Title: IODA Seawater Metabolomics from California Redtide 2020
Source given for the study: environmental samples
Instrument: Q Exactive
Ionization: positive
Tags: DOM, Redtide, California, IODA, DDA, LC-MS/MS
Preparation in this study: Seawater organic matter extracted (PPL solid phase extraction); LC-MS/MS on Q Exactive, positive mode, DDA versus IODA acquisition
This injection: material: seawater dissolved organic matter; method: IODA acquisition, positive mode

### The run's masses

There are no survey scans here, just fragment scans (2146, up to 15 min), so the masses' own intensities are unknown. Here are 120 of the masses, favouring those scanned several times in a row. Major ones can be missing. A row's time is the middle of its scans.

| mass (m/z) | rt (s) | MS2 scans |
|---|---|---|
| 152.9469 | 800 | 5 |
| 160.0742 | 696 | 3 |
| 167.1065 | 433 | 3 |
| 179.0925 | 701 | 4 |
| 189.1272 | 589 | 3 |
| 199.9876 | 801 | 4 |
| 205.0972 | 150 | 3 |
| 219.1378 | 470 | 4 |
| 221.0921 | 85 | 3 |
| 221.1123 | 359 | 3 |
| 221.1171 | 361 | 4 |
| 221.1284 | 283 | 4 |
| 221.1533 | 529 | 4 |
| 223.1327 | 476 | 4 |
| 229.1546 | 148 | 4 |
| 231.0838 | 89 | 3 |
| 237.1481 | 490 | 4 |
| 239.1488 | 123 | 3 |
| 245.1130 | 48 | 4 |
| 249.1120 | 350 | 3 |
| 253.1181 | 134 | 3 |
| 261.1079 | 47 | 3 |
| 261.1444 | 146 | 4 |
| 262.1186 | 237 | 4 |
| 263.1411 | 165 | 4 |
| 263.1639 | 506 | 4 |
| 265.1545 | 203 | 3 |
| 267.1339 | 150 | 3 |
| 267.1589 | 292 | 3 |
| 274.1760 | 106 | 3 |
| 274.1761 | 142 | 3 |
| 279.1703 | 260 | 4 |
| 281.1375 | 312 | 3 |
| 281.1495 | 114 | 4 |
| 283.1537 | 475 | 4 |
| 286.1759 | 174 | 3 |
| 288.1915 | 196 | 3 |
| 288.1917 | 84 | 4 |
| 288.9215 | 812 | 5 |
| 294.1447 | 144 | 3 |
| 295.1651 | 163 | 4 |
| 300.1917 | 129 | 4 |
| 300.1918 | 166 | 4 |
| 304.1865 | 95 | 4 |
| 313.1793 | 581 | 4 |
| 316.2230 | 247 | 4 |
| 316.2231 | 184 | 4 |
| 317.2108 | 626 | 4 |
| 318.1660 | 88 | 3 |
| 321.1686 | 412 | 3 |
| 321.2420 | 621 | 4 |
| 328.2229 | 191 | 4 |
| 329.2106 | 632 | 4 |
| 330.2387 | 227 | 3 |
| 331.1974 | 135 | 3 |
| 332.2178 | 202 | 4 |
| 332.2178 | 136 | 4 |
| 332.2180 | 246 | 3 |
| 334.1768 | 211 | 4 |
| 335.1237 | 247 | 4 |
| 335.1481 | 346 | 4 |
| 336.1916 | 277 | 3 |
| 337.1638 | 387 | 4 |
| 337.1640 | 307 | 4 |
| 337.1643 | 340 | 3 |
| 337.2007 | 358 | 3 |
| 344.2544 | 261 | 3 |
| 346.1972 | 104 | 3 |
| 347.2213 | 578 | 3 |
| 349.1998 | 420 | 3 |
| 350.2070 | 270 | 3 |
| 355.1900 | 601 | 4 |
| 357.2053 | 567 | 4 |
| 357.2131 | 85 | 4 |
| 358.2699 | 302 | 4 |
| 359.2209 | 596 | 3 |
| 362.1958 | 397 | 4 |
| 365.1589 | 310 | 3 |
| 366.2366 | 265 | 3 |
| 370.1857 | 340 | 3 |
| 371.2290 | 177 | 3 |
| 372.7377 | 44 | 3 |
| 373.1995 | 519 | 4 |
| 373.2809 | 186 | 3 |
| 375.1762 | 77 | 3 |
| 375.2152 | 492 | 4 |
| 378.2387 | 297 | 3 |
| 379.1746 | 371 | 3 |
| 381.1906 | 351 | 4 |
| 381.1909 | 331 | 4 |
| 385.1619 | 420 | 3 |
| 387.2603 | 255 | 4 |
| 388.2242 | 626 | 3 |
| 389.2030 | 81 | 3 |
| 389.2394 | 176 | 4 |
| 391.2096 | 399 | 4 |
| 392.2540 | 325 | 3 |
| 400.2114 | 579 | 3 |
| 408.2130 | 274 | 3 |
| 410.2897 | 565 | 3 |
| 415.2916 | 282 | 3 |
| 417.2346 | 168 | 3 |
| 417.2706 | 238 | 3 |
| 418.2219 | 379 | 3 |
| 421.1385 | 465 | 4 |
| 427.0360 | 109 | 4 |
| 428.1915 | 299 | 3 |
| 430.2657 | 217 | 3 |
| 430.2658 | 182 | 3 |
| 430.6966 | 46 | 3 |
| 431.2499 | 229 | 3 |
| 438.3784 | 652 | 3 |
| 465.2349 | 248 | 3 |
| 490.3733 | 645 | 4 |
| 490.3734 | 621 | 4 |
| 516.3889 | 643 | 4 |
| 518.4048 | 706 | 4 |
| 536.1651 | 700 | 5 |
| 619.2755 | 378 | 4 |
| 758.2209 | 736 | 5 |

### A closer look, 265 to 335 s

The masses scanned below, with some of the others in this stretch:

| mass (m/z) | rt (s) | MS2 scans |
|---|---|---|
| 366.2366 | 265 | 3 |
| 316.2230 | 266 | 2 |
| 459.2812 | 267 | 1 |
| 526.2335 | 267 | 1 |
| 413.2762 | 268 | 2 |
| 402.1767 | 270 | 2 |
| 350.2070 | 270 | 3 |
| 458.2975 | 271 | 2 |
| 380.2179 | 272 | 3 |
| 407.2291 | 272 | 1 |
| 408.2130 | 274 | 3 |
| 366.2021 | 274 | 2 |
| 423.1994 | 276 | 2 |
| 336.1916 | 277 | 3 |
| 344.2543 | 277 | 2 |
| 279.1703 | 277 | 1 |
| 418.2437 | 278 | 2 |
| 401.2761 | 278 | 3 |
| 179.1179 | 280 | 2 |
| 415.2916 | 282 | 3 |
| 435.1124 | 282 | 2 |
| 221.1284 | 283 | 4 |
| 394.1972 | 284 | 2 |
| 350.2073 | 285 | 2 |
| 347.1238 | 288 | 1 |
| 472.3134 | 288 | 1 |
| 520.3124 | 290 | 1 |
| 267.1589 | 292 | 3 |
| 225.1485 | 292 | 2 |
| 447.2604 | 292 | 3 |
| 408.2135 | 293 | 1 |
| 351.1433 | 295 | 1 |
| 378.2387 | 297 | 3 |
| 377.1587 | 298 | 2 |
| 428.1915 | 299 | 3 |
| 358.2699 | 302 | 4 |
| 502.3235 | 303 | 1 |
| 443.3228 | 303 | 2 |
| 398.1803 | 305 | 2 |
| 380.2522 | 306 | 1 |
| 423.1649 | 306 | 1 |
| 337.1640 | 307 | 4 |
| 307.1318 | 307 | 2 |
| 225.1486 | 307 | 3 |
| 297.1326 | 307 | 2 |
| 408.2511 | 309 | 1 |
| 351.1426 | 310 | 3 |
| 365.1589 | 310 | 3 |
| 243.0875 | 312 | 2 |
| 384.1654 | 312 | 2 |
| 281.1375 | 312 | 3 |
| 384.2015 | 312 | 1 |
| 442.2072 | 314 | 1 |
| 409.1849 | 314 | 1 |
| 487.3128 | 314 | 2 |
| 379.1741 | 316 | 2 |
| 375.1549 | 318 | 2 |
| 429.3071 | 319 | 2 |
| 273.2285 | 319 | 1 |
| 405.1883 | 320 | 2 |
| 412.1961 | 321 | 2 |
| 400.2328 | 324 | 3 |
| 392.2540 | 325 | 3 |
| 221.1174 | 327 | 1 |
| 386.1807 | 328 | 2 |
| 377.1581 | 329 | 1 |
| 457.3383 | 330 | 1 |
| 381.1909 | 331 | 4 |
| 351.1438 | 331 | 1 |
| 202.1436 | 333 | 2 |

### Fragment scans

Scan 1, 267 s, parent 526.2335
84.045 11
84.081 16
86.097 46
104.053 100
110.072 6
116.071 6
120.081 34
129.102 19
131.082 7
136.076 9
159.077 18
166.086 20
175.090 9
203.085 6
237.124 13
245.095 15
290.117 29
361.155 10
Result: Fragments with one fitting formula: 159.077 C6H11N2O3+, 136.076 C8H10NO+, 131.082 C5H11N2O2+, 129.102 C6H13N2O+, 120.081 C8H10N+, 116.071 C5H10NO2+, 110.072 C5H8N3+, 86.097 C5H12N+, 84.081 C5H10N+, 84.045 C4H6NO+.

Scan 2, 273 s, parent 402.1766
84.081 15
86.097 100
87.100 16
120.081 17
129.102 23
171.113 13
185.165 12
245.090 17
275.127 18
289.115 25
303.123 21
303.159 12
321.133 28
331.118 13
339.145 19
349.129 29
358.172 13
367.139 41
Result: Ion formula probably C18H28NO9+. This scan alone may not settle the call. Confidence 0.84.
Assigned peaks: m/z 245.090 C10H15NO6+• | m/z 275.127 C16H19O4+ | m/z 289.115 C12H19NO7+• | m/z 303.123 C17H19O5+ | m/z 321.133 C17H21O6+ | m/z 331.118 C18H19O6+ | m/z 339.145 C17H23O7+ loss of CH5NO2 | m/z 349.129 C18H21O7+ loss of 2 H2O + NH3 | m/z 367.139 C18H23O8+ loss of H2O + NH3

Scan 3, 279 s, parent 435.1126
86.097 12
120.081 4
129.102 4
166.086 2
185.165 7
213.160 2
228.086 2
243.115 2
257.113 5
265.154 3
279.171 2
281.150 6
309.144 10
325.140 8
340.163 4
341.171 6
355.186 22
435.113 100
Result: Fragments with one fitting formula: 129.102 C6H13N2O+, 120.081 C8H10N+, 86.097 C5H12N+.

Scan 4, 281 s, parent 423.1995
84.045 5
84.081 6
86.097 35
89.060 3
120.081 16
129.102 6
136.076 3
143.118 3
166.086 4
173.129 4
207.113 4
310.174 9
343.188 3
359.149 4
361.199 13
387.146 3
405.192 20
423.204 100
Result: Fragments with one fitting formula: 173.129 C8H17N2O2+, 143.118 C7H15N2O+, 136.076 C8H10NO+, 129.102 C6H13N2O+, 120.081 C8H10N+, 86.097 C5H12N+, 84.081 C5H10N+, 84.045 C4H6NO+.

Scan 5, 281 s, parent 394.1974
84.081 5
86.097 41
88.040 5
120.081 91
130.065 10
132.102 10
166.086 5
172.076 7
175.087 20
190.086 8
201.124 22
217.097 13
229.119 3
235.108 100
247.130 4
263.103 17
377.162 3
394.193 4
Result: Likely formula C19H27N3O6 ([M+H]+, ion C19H28N3O6+). Confidence 0.98.
Assigned peaks: m/z 84.081 C5H10N+ | m/z 86.097 C5H12N+ | m/z 88.040 C3H6NO2+ | m/z 120.081 C8H10N+ | m/z 130.065 C9H8N+ | m/z 132.102 C6H14NO2+ | m/z 166.086 C9H12NO2+ | m/z 172.076 C11H10NO+ | m/z 175.087 C10H11N2O+ | m/z 190.086 C11H12NO2+ | m/z 201.124 C9H17N2O3+ | m/z 217.097 C12H13N2O2+ | m/z 235.108 C12H15N2O3+ | m/z 247.130 C10H19N2O5+ | m/z 263.103 C13H15N2O4+ | m/z 394.193 C19H28N3O6+ (precursor)

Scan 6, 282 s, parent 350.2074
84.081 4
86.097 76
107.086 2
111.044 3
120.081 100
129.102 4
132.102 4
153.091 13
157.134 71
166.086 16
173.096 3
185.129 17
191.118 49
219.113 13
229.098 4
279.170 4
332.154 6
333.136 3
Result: Likely formula C18H27N3O4 ([M+H]+, ion C18H28N3O4+). Confidence 0.97.
Assigned peaks: m/z 84.081 C5H10N+ | m/z 86.097 C5H12N+ | m/z 120.081 C8H10N+ | m/z 129.102 C6H13N2O+ | m/z 132.102 C6H14NO2+ | m/z 153.091 C9H13O2+ | m/z 157.134 C8H17N2O+ | m/z 166.086 C9H12NO2+ | m/z 185.129 C9H17N2O2+ | m/z 191.118 C11H15N2O+ | m/z 219.113 C12H15N2O2+ | m/z 279.170 C15H23N2O3+ loss of C3H5NO
Structure candidates for C18H27N3O4 [M+H]+, most likely first: Ala-Phe-Leu, CC(C)CC(NC(=O)C(Cc1ccccc1)NC(=O)C(C)N)C(=O)O (16%) | Ala-Phe-Ile, CCC(C)C(NC(=O)C(Cc1ccccc1)NC(=O)C(C)N)C(=O)O (12%) | other (72%)

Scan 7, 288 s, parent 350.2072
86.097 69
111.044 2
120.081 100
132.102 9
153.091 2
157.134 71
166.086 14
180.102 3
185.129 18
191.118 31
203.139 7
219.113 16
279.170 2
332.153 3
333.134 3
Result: Likely formula C18H27N3O4 ([M+H]+, ion C18H28N3O4+). Confidence 0.98.
Assigned peaks: m/z 86.097 C5H12N+ | m/z 120.081 C8H10N+ | m/z 132.102 C6H14NO2+ | m/z 157.134 C8H17N2O+ | m/z 166.086 C9H12NO2+ | m/z 185.129 C9H17N2O2+ | m/z 191.118 C11H15N2O+ | m/z 203.139 C9H19N2O3+ | m/z 219.113 C12H15N2O2+
Structure candidates for C18H27N3O4 [M+H]+, most likely first: Ala-Phe-Leu, CC(C)CC(NC(=O)C(Cc1ccccc1)NC(=O)C(C)N)C(=O)O (16%) | Ala-Phe-Ile, CCC(C)C(NC(=O)C(Cc1ccccc1)NC(=O)C(C)N)C(=O)O (12%) | other (72%)

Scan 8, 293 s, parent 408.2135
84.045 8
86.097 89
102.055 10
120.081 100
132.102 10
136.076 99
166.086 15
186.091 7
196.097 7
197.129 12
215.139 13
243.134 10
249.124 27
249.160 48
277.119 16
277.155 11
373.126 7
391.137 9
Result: Likely formula C20H29N3O6 ([M+H]+, ion C20H30N3O6+). Confidence 0.98.
Assigned peaks: m/z 84.045 C4H6NO+ | m/z 86.097 C5H12N+ | m/z 102.055 C4H8NO2+ | m/z 120.081 C8H10N+ | m/z 132.102 C6H14NO2+ | m/z 136.076 C8H10NO+ | m/z 166.086 C9H12NO2+ | m/z 186.091 C12H12NO+ | m/z 196.097 C10H14NO3+ | m/z 197.129 C10H17N2O2+ | m/z 215.139 C10H19N2O3+ | m/z 243.134 C11H19N2O4+ | m/z 249.124 C13H17N2O3+ | m/z 249.160 C14H21N2O2+ | m/z 277.119 C14H17N2O4+ | m/z 277.155 C15H21N2O3+
Structure candidates for C20H29N3O6 [M+H]+, most likely first: Glu-Leu-Phe, CC(C)CC(NC(=O)C(N)CCC(=O)O)C(=O)NC(Cc1ccccc1)C(=O)O (8%) | Glu-Ile-Phe, CCC(C)C(NC(=O)C(N)CCC(=O)O)C(=O)NC(Cc1ccccc1)C(=O)O (3%) | other (89%)

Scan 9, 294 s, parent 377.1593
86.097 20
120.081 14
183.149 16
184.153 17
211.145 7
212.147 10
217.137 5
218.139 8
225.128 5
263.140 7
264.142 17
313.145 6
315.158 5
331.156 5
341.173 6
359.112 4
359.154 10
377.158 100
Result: Neutral losses: CH2O2 to 331.156, CH2O2 + H2O to 313.145. Fragments with one fitting formula: 120.081 C8H10N+, 86.097 C5H12N+.

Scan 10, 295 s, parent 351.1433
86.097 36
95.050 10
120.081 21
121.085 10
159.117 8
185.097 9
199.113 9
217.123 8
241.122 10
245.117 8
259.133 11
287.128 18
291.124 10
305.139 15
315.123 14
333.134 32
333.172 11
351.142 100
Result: Neutral losses: H2O to 333.134, 2 H2O to 315.123, CH2O2 to 305.139, CH2O2 + H2O to 287.128. Fragments with one fitting formula: 159.117 C12H15+, 120.081 C8H10N+, 95.050 C6H7O+, 86.097 C5H12N+.

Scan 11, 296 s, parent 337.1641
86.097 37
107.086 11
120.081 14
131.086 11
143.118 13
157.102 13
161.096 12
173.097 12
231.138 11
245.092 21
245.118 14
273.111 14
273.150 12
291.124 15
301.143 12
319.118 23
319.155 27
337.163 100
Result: Neutral losses: H2O to 319.155, 2 H2O to 301.143, CH2O2 + H2O to 273.150, C6H12O6 to 157.102. Fragments with one fitting formula: 157.102 C12H13+, 143.118 C7H15N2O+, 131.086 C10H11+, 120.081 C8H10N+, 107.086 C8H11+, 86.097 C5H12N+.

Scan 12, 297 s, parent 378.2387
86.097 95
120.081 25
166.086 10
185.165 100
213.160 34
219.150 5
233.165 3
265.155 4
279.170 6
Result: Tentatively Ile-Val-Phe, CCC(C)C(N)C(=O)NC(C(=O)NC(Cc1ccccc1)C(=O)O)C(C)C or a related isomer (C20H31N3O4, [M+H]+). Confidence 0.52.
Assigned peaks: m/z 86.097 C5H12N+ | m/z 120.081 C8H10N+ | m/z 166.086 C9H12NO2+ | m/z 185.165 C10H21N2O+ | m/z 213.160 C11H21N2O2+ | m/z 219.150 C13H19N2O+ | m/z 265.155 C14H21N2O3+ | m/z 279.170 C15H23N2O3+ loss of C5H9NO
Structure candidates for C20H31N3O4 [M+H]+, most likely first: Ile-Val-Phe, CCC(C)C(N)C(=O)NC(C(=O)NC(Cc1ccccc1)C(=O)O)C(C)C (13%) | Leu-Val-Phe, CC(C)CC(N)C(=O)NC(C(=O)NC(Cc1ccccc1)C(=O)O)C(C)C (10%) | Val-Leu-Phe, CC(C)CC(NC(=O)C(N)C(C)C)C(=O)NC(Cc1ccccc1)C(=O)O (7%) | Val-Ile-Phe, CCC(C)C(NC(=O)C(N)C(C)C)C(=O)NC(Cc1ccccc1)C(=O)O (6%) | other (64%)

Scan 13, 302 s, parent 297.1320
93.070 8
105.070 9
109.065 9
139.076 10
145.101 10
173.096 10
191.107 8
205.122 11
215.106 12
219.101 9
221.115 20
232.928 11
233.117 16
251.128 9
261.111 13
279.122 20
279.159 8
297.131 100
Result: Neutral losses: H2O to 279.122, 2 H2O to 261.111, CH2O2 to 251.128, CH2O2 + H2O to 233.117. Fragments with one fitting formula: 145.101 C11H13+, 139.076 C8H11O2+, 109.065 C7H9O+, 105.070 C8H9+, 93.070 C7H9+.

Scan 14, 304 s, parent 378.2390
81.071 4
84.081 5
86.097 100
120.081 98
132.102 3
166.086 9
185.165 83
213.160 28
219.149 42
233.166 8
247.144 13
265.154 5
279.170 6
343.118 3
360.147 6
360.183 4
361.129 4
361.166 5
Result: Tentatively Val-Leu-Phe, CC(C)CC(NC(=O)C(N)C(C)C)C(=O)NC(Cc1ccccc1)C(=O)O or a related isomer (C20H31N3O4, [M+H]+). Confidence 0.51.
Assigned peaks: m/z 84.081 C5H10N+ | m/z 86.097 C5H12N+ | m/z 120.081 C8H10N+ | m/z 166.086 C9H12NO2+ | m/z 185.165 C10H21N2O+ | m/z 213.160 C11H21N2O2+ | m/z 219.149 C13H19N2O+ | m/z 233.166 C14H21N2O+ | m/z 247.144 C14H19N2O2+ | m/z 279.170 C15H23N2O3+ loss of C5H9NO

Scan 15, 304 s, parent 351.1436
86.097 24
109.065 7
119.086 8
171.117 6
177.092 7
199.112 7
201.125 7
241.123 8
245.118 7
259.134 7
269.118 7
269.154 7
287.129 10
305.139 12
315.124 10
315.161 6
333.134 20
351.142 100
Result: Neutral losses: H2O to 333.134, 2 H2O to 315.124, CH2O2 to 305.139, CH2O2 + H2O to 287.129. Fragments with one fitting formula: 171.117 C13H15+, 119.086 C9H11+, 109.065 C7H9O+, 86.097 C5H12N+.

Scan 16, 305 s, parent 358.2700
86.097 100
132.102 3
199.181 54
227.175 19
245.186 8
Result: Likely formula C18H35N3O4 ([M+H]+, ion C18H36N3O4+). Confidence 0.99.
Assigned peaks: m/z 86.097 C5H12N+ | m/z 199.181 C11H23N2O+ | m/z 227.175 C12H23N2O2+ | m/z 245.186 C12H25N2O3+
Structure candidates for C18H35N3O4 [M+H]+, most likely first: Leu-leu-leu, CC(C)CC(N)C(=O)NC(CC(C)C)C(=O)NC(CC(C)C)C(=O)O (15%) | Ile-Ile-Ile, CCC(C)C(N)C(=O)NC(C(=O)NC(C(=O)O)C(C)CC)C(C)CC (4%) | other (81%)

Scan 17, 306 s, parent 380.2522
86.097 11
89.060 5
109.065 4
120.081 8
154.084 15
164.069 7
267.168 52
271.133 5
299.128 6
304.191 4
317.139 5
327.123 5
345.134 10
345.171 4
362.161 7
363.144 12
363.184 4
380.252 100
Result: Comes out with scan 16, and the two masses fit one molecule, C18H35N3O4, as [M+H]+ there and [M+Na]+ here. So this ion is probably C18H35N3NaO4+.
Assigned peaks: m/z 86.097 C5H12N+ | m/z 109.065 C7H9O+ | m/z 120.081 C8H10N+ | m/z 154.084 C6H13NNaO2+ | m/z 164.069 C7H11NNaO2+ | m/z 267.168 C12H24N2NaO3+ | m/z 380.252 C18H35N3NaO4+ (precursor)
Structure candidates for C18H35N3O4 [M+Na]+, most likely first: Leu-leu-leu, CC(C)CC(N)C(=O)NC(CC(C)C)C(=O)NC(CC(C)C)C(=O)O (15%) | other (85%)

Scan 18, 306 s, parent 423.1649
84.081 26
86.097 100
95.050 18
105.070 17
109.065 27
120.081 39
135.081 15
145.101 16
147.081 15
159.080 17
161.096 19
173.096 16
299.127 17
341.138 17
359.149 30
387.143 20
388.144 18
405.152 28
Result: Neutral losses: CH2O2 + H2O to 359.149. Fragments with one fitting formula: 145.101 C11H13+, 135.081 C9H11O+, 120.081 C8H10N+, 109.065 C7H9O+, 105.070 C8H9+, 95.050 C6H7O+, 86.097 C5H12N+, 84.081 C5H10N+.

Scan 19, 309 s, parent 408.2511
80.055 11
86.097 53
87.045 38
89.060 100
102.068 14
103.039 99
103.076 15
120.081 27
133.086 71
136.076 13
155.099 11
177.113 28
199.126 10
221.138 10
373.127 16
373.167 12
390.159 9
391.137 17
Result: Fragments with one fitting formula: 136.076 C8H10NO+, 133.086 C6H13O3+, 120.081 C8H10N+, 103.076 C5H11O2+, 103.039 C4H7O3+, 89.060 C4H9O2+, 87.045 C4H7O2+, 86.097 C5H12N+.

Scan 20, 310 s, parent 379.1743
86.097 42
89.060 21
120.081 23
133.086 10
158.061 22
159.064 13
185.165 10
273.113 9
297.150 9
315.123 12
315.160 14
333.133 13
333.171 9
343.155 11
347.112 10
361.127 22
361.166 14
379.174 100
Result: Neutral losses: 2 H2O to 343.155, C2H6O to 333.133. Fragments with one fitting formula: 133.086 C6H13O3+, 120.081 C8H10N+, 89.060 C4H9O2+, 86.097 C5H12N+.

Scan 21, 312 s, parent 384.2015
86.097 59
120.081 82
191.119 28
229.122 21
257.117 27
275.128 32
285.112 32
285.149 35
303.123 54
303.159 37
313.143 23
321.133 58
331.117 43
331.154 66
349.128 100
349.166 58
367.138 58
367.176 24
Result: Ion formula C19H30NO7+; adduct and structure open. Confidence 1.00.
Assigned peaks: m/z 257.117 C16H17O3+ | m/z 275.128 C16H19O4+ | m/z 285.112 C17H17O4+ | m/z 285.149 C18H21O3+ | m/z 303.123 C17H19O5+ | m/z 303.159 C18H23O4+ | m/z 313.143 C19H21O4+ | m/z 321.133 C17H21O6+ | m/z 331.154 C19H23O5+ loss of 2 H2O + NH3 | m/z 349.166 C19H25O6+ loss of H2O + NH3 | m/z 367.176 C19H27O7+ loss of NH3

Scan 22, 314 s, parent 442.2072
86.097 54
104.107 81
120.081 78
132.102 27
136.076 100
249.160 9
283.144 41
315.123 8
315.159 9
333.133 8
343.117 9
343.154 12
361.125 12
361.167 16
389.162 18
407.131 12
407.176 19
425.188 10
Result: Fragments with one fitting formula: 136.076 C8H10NO+, 132.102 C6H14NO2+, 120.081 C8H10N+, 104.107 C5H14NO+, 86.097 C5H12N+.

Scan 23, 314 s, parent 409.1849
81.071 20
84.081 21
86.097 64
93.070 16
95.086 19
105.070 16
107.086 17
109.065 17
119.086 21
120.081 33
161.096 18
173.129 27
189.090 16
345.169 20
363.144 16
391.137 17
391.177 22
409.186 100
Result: Neutral losses: C2H6O to 363.144, CH2O2 + H2O to 345.169. Fragments with one fitting formula: 173.129 C8H17N2O2+, 120.081 C8H10N+, 119.086 C9H11+, 109.065 C7H9O+, 107.086 C8H11+, 105.070 C8H9+, 95.086 C7H11+, 93.070 C7H9+, 86.097 C5H12N+, 84.081 C5H10N+, 81.071 C6H9+.

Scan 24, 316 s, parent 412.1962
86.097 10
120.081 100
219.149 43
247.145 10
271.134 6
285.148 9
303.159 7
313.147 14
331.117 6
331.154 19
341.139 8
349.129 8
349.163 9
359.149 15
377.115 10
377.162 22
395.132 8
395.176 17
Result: Ion formula probably C20H30NO8+. Confidence 0.65.
Assigned peaks: m/z 271.134 C17H19O3+ | m/z 285.148 C18H21O3+ | m/z 303.159 C18H23O4+ | m/z 331.117 C18H19O6+ | m/z 331.154 C19H23O5+ | m/z 341.139 C20H21O5+ | m/z 349.129 C18H21O7+ | m/z 359.149 C20H23O6+ loss of 2 H2O + NH3

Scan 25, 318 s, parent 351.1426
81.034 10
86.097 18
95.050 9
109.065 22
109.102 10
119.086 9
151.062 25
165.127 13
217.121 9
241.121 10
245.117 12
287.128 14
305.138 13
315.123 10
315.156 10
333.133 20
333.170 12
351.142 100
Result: Neutral losses: H2O to 333.133, 2 H2O to 315.123, CH2O2 to 305.138, CH2O2 + H2O to 287.128. Fragments with one fitting formula: 165.127 C11H17O+, 151.062 C6H7N4O+, 119.086 C9H11+, 109.102 C8H13+, 109.065 C7H9O+, 95.050 C6H7O+, 86.097 C5H12N+, 81.034 C5H5O+. Ranked ion formulas (unconfirmed): C17H20N4NaO3+ 0.10.

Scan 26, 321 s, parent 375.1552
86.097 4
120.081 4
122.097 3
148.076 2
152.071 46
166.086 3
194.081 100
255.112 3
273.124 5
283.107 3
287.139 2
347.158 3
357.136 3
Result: Likely formula C19H22N2O6 ([M+H]+, ion C19H23N2O6+). Confidence 0.79.
Assigned peaks: m/z 152.071 C8H10NO2+ | m/z 194.081 C10H12NO3+ | m/z 273.124 C15H17N2O3+
Structure candidates for C19H22N2O6 [M+H]+, most likely first: Cc1c(C=O)[nH]c(Cc2[nH]c(C=O)c(C)c2CCC(=O)O)c1CCC(=O)O (46%) | Cc1c(Cc2[nH]c(C=O)c(CCC(=O)O)c2C)[nH]c(C=O)c1CCC(=O)O (in silico) (3%) | other (51%)

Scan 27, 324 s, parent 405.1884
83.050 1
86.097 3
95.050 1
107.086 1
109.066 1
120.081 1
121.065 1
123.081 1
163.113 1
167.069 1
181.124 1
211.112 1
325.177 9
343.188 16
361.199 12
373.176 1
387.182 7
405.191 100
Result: Neutral losses: CO2 to 361.199. Fragments with one fitting formula: 121.065 C8H9O+, 120.081 C8H10N+, 107.086 C8H11+, 95.050 C6H7O+, 86.097 C5H12N+.

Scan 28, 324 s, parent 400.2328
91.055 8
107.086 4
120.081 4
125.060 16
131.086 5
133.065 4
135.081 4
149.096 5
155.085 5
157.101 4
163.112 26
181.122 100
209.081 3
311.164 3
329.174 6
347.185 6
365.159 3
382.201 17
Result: Likely formula C20H30O7 ([M+NH4]+, ion C20H34NO7+). Confidence 0.82.
Assigned peaks: m/z 91.055 C7H7+ | m/z 125.060 C7H9O2+ | m/z 131.086 C10H11+ | m/z 149.096 C10H13O+ | m/z 155.085 C12H11+ | m/z 163.112 C11H15O+ | m/z 181.122 C11H17O2+ | m/z 329.174 C20H25O4+ | m/z 347.185 C20H27O5+ loss of 2 H2O + NH3

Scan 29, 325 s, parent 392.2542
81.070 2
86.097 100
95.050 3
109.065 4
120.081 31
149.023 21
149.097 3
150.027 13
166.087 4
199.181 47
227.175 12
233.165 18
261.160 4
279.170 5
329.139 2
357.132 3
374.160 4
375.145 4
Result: Tentatively Leu-Leu-Phe, CC(C)CC(N)C(=O)NC(CC(C)C)C(=O)NC(Cc1ccccc1)C(=O)O or a related isomer (C21H33N3O4, [M+H]+). Confidence 0.52.
Assigned peaks: m/z 86.097 C5H12N+ | m/z 109.065 C7H9O+ | m/z 120.081 C8H10N+ | m/z 149.023 C8H5O3+ | m/z 199.181 C11H23N2O+ | m/z 227.175 C12H23N2O2+ | m/z 233.165 C14H21N2O+ | m/z 279.170 C15H23N2O3+
Structure candidates for C21H33N3O4 [M+H]+, most likely first: Leu-Leu-Phe, CC(C)CC(N)C(=O)NC(CC(C)C)C(=O)NC(Cc1ccccc1)C(=O)O (21%) | Ile-Leu-Phe, CCC(C)C(N)C(=O)NC(CC(C)C)C(=O)NC(Cc1ccccc1)C(=O)O (5%) | Leu-Ile-Phe, CCC(C)C(NC(=O)C(N)CC(C)C)C(=O)NC(Cc1ccccc1)C(=O)O (5%) | Ile-Ile-Phe, CCC(C)C(N)C(=O)NC(C(=O)NC(Cc1ccccc1)C(=O)O)C(C)CC (4%) | other (65%)

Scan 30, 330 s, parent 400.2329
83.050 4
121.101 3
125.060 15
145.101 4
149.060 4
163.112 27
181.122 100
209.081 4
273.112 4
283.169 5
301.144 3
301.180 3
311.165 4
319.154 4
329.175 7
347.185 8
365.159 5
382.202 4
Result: Likely formula C20H30O7 ([M+NH4]+, ion C20H34NO7+). This scan alone may not settle the call. Confidence 0.81.
Assigned peaks: m/z 83.050 C5H7O+ | m/z 125.060 C7H9O2+ | m/z 149.060 C9H9O2+ | m/z 163.112 C11H15O+ | m/z 181.122 C11H17O2+ | m/z 283.169 C19H23O2+ | m/z 319.154 C18H23O5+ | m/z 329.175 C20H25O4+ | m/z 347.185 C20H27O5+ loss of 2 H2O + NH3

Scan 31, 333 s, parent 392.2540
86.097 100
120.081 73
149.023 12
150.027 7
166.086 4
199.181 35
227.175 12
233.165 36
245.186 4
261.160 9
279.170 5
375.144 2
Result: Tentatively Leu-Leu-Phe, CC(C)CC(N)C(=O)NC(CC(C)C)C(=O)NC(Cc1ccccc1)C(=O)O or a related isomer (C21H33N3O4, [M+H]+). Confidence 0.52.
Assigned peaks: m/z 86.097 C5H12N+ | m/z 120.081 C8H10N+ | m/z 149.023 C8H5O3+ | m/z 199.181 C11H23N2O+ | m/z 227.175 C12H23N2O2+ | m/z 233.165 C14H21N2O+ | m/z 245.186 C12H25N2O3+ | m/z 261.160 C15H21N2O2+ | m/z 279.170 C15H23N2O3+
Structure candidates for C21H33N3O4 [M+H]+, most likely first: Leu-Leu-Phe, CC(C)CC(N)C(=O)NC(CC(C)C)C(=O)NC(Cc1ccccc1)C(=O)O (21%) | Ile-Leu-Phe, CCC(C)C(N)C(=O)NC(CC(C)C)C(=O)NC(Cc1ccccc1)C(=O)O (5%) | Leu-Ile-Phe, CCC(C)C(NC(=O)C(N)CC(C)C)C(=O)NC(Cc1ccccc1)C(=O)O (5%) | Ile-Ile-Phe, CCC(C)C(N)C(=O)NC(C(=O)NC(Cc1ccccc1)C(=O)O)C(C)CC (4%) | other (65%)

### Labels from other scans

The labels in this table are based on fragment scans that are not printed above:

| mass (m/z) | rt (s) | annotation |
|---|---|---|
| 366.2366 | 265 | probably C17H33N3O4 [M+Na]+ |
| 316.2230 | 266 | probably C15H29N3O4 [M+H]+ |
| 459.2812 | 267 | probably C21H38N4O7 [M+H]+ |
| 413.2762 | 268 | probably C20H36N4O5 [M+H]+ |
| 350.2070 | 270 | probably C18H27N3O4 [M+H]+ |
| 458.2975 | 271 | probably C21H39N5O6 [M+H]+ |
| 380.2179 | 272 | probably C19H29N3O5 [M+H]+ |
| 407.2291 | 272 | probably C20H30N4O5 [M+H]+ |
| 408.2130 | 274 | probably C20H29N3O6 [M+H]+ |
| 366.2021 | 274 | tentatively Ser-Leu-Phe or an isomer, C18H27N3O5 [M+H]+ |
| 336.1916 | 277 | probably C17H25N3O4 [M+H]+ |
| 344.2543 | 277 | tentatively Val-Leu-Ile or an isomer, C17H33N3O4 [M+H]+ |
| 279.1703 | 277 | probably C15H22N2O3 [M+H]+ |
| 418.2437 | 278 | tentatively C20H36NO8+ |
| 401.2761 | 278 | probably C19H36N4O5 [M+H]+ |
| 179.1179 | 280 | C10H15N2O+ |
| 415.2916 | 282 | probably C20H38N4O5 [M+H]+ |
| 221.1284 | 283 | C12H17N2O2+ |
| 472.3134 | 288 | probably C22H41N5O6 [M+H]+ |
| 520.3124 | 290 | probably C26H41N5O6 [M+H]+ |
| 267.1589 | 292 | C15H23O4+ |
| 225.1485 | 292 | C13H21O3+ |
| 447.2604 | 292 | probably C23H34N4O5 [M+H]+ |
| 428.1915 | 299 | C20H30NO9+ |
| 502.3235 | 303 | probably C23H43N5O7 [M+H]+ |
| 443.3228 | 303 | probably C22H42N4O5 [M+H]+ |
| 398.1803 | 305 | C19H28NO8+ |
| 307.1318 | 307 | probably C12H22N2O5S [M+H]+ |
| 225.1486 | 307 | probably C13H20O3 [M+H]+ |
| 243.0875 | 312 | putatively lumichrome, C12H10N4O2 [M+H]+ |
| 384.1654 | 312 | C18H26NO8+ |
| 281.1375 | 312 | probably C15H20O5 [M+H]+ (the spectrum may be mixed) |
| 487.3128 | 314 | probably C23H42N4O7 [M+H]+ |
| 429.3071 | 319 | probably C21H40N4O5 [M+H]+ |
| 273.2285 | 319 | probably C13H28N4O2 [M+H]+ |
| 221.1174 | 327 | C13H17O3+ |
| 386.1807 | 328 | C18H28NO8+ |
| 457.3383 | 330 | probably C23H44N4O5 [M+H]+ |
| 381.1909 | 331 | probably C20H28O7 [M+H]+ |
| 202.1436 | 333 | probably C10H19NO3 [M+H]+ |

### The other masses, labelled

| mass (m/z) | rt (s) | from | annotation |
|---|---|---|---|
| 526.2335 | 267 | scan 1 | no label |
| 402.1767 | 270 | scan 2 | tentatively C18H28NO9+ |
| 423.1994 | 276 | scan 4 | no label |
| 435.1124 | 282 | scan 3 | no label |
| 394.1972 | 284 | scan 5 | probably C19H27N3O6 [M+H]+ |
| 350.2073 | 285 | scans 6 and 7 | probably C18H27N3O4 [M+H]+ |
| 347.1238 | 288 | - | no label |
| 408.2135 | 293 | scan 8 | probably C20H29N3O6 [M+H]+ |
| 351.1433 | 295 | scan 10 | no label |
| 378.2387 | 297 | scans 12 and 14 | tentatively Ile-Val-Phe or an isomer, C20H31N3O4 [M+H]+ |
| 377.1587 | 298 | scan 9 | no label |
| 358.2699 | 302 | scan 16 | probably C18H35N3O4 [M+H]+ |
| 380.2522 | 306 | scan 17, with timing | probably [M+Na]+ of the molecule that gives 358.2699 (C18H35N3O4) |
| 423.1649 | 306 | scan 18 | no label |
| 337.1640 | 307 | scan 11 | no label |
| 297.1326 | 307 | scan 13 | no label |
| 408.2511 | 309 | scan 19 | no label |
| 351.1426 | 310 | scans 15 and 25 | no label |
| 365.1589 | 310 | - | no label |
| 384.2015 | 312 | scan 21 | C19H30NO7+ |
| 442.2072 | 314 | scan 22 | no label |
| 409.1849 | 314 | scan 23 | no label |
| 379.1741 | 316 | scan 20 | no label |
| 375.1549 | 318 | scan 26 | probably C19H22N2O6 [M+H]+ |
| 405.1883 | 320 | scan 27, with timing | probably [M+Na]+ of the molecule that gives 400.2328 (C20H30O7) |
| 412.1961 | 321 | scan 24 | tentatively C20H30NO8+ |
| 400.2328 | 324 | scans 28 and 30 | probably C20H30O7 [M+NH4]+ |
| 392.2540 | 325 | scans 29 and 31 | tentatively Leu-Leu-Phe or an isomer, C21H33N3O4 [M+H]+ |
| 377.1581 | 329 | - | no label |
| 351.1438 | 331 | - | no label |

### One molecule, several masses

- At 302 s, 2 masses probably come from one molecule, C18H35N3O4: 358.2699 [M+H]+ and 380.2522 [M+Na]+.
- At 324 s, 2 masses probably come from one molecule, C20H30O7: 400.2328 [M+NH4]+ and 405.1883 [M+Na]+.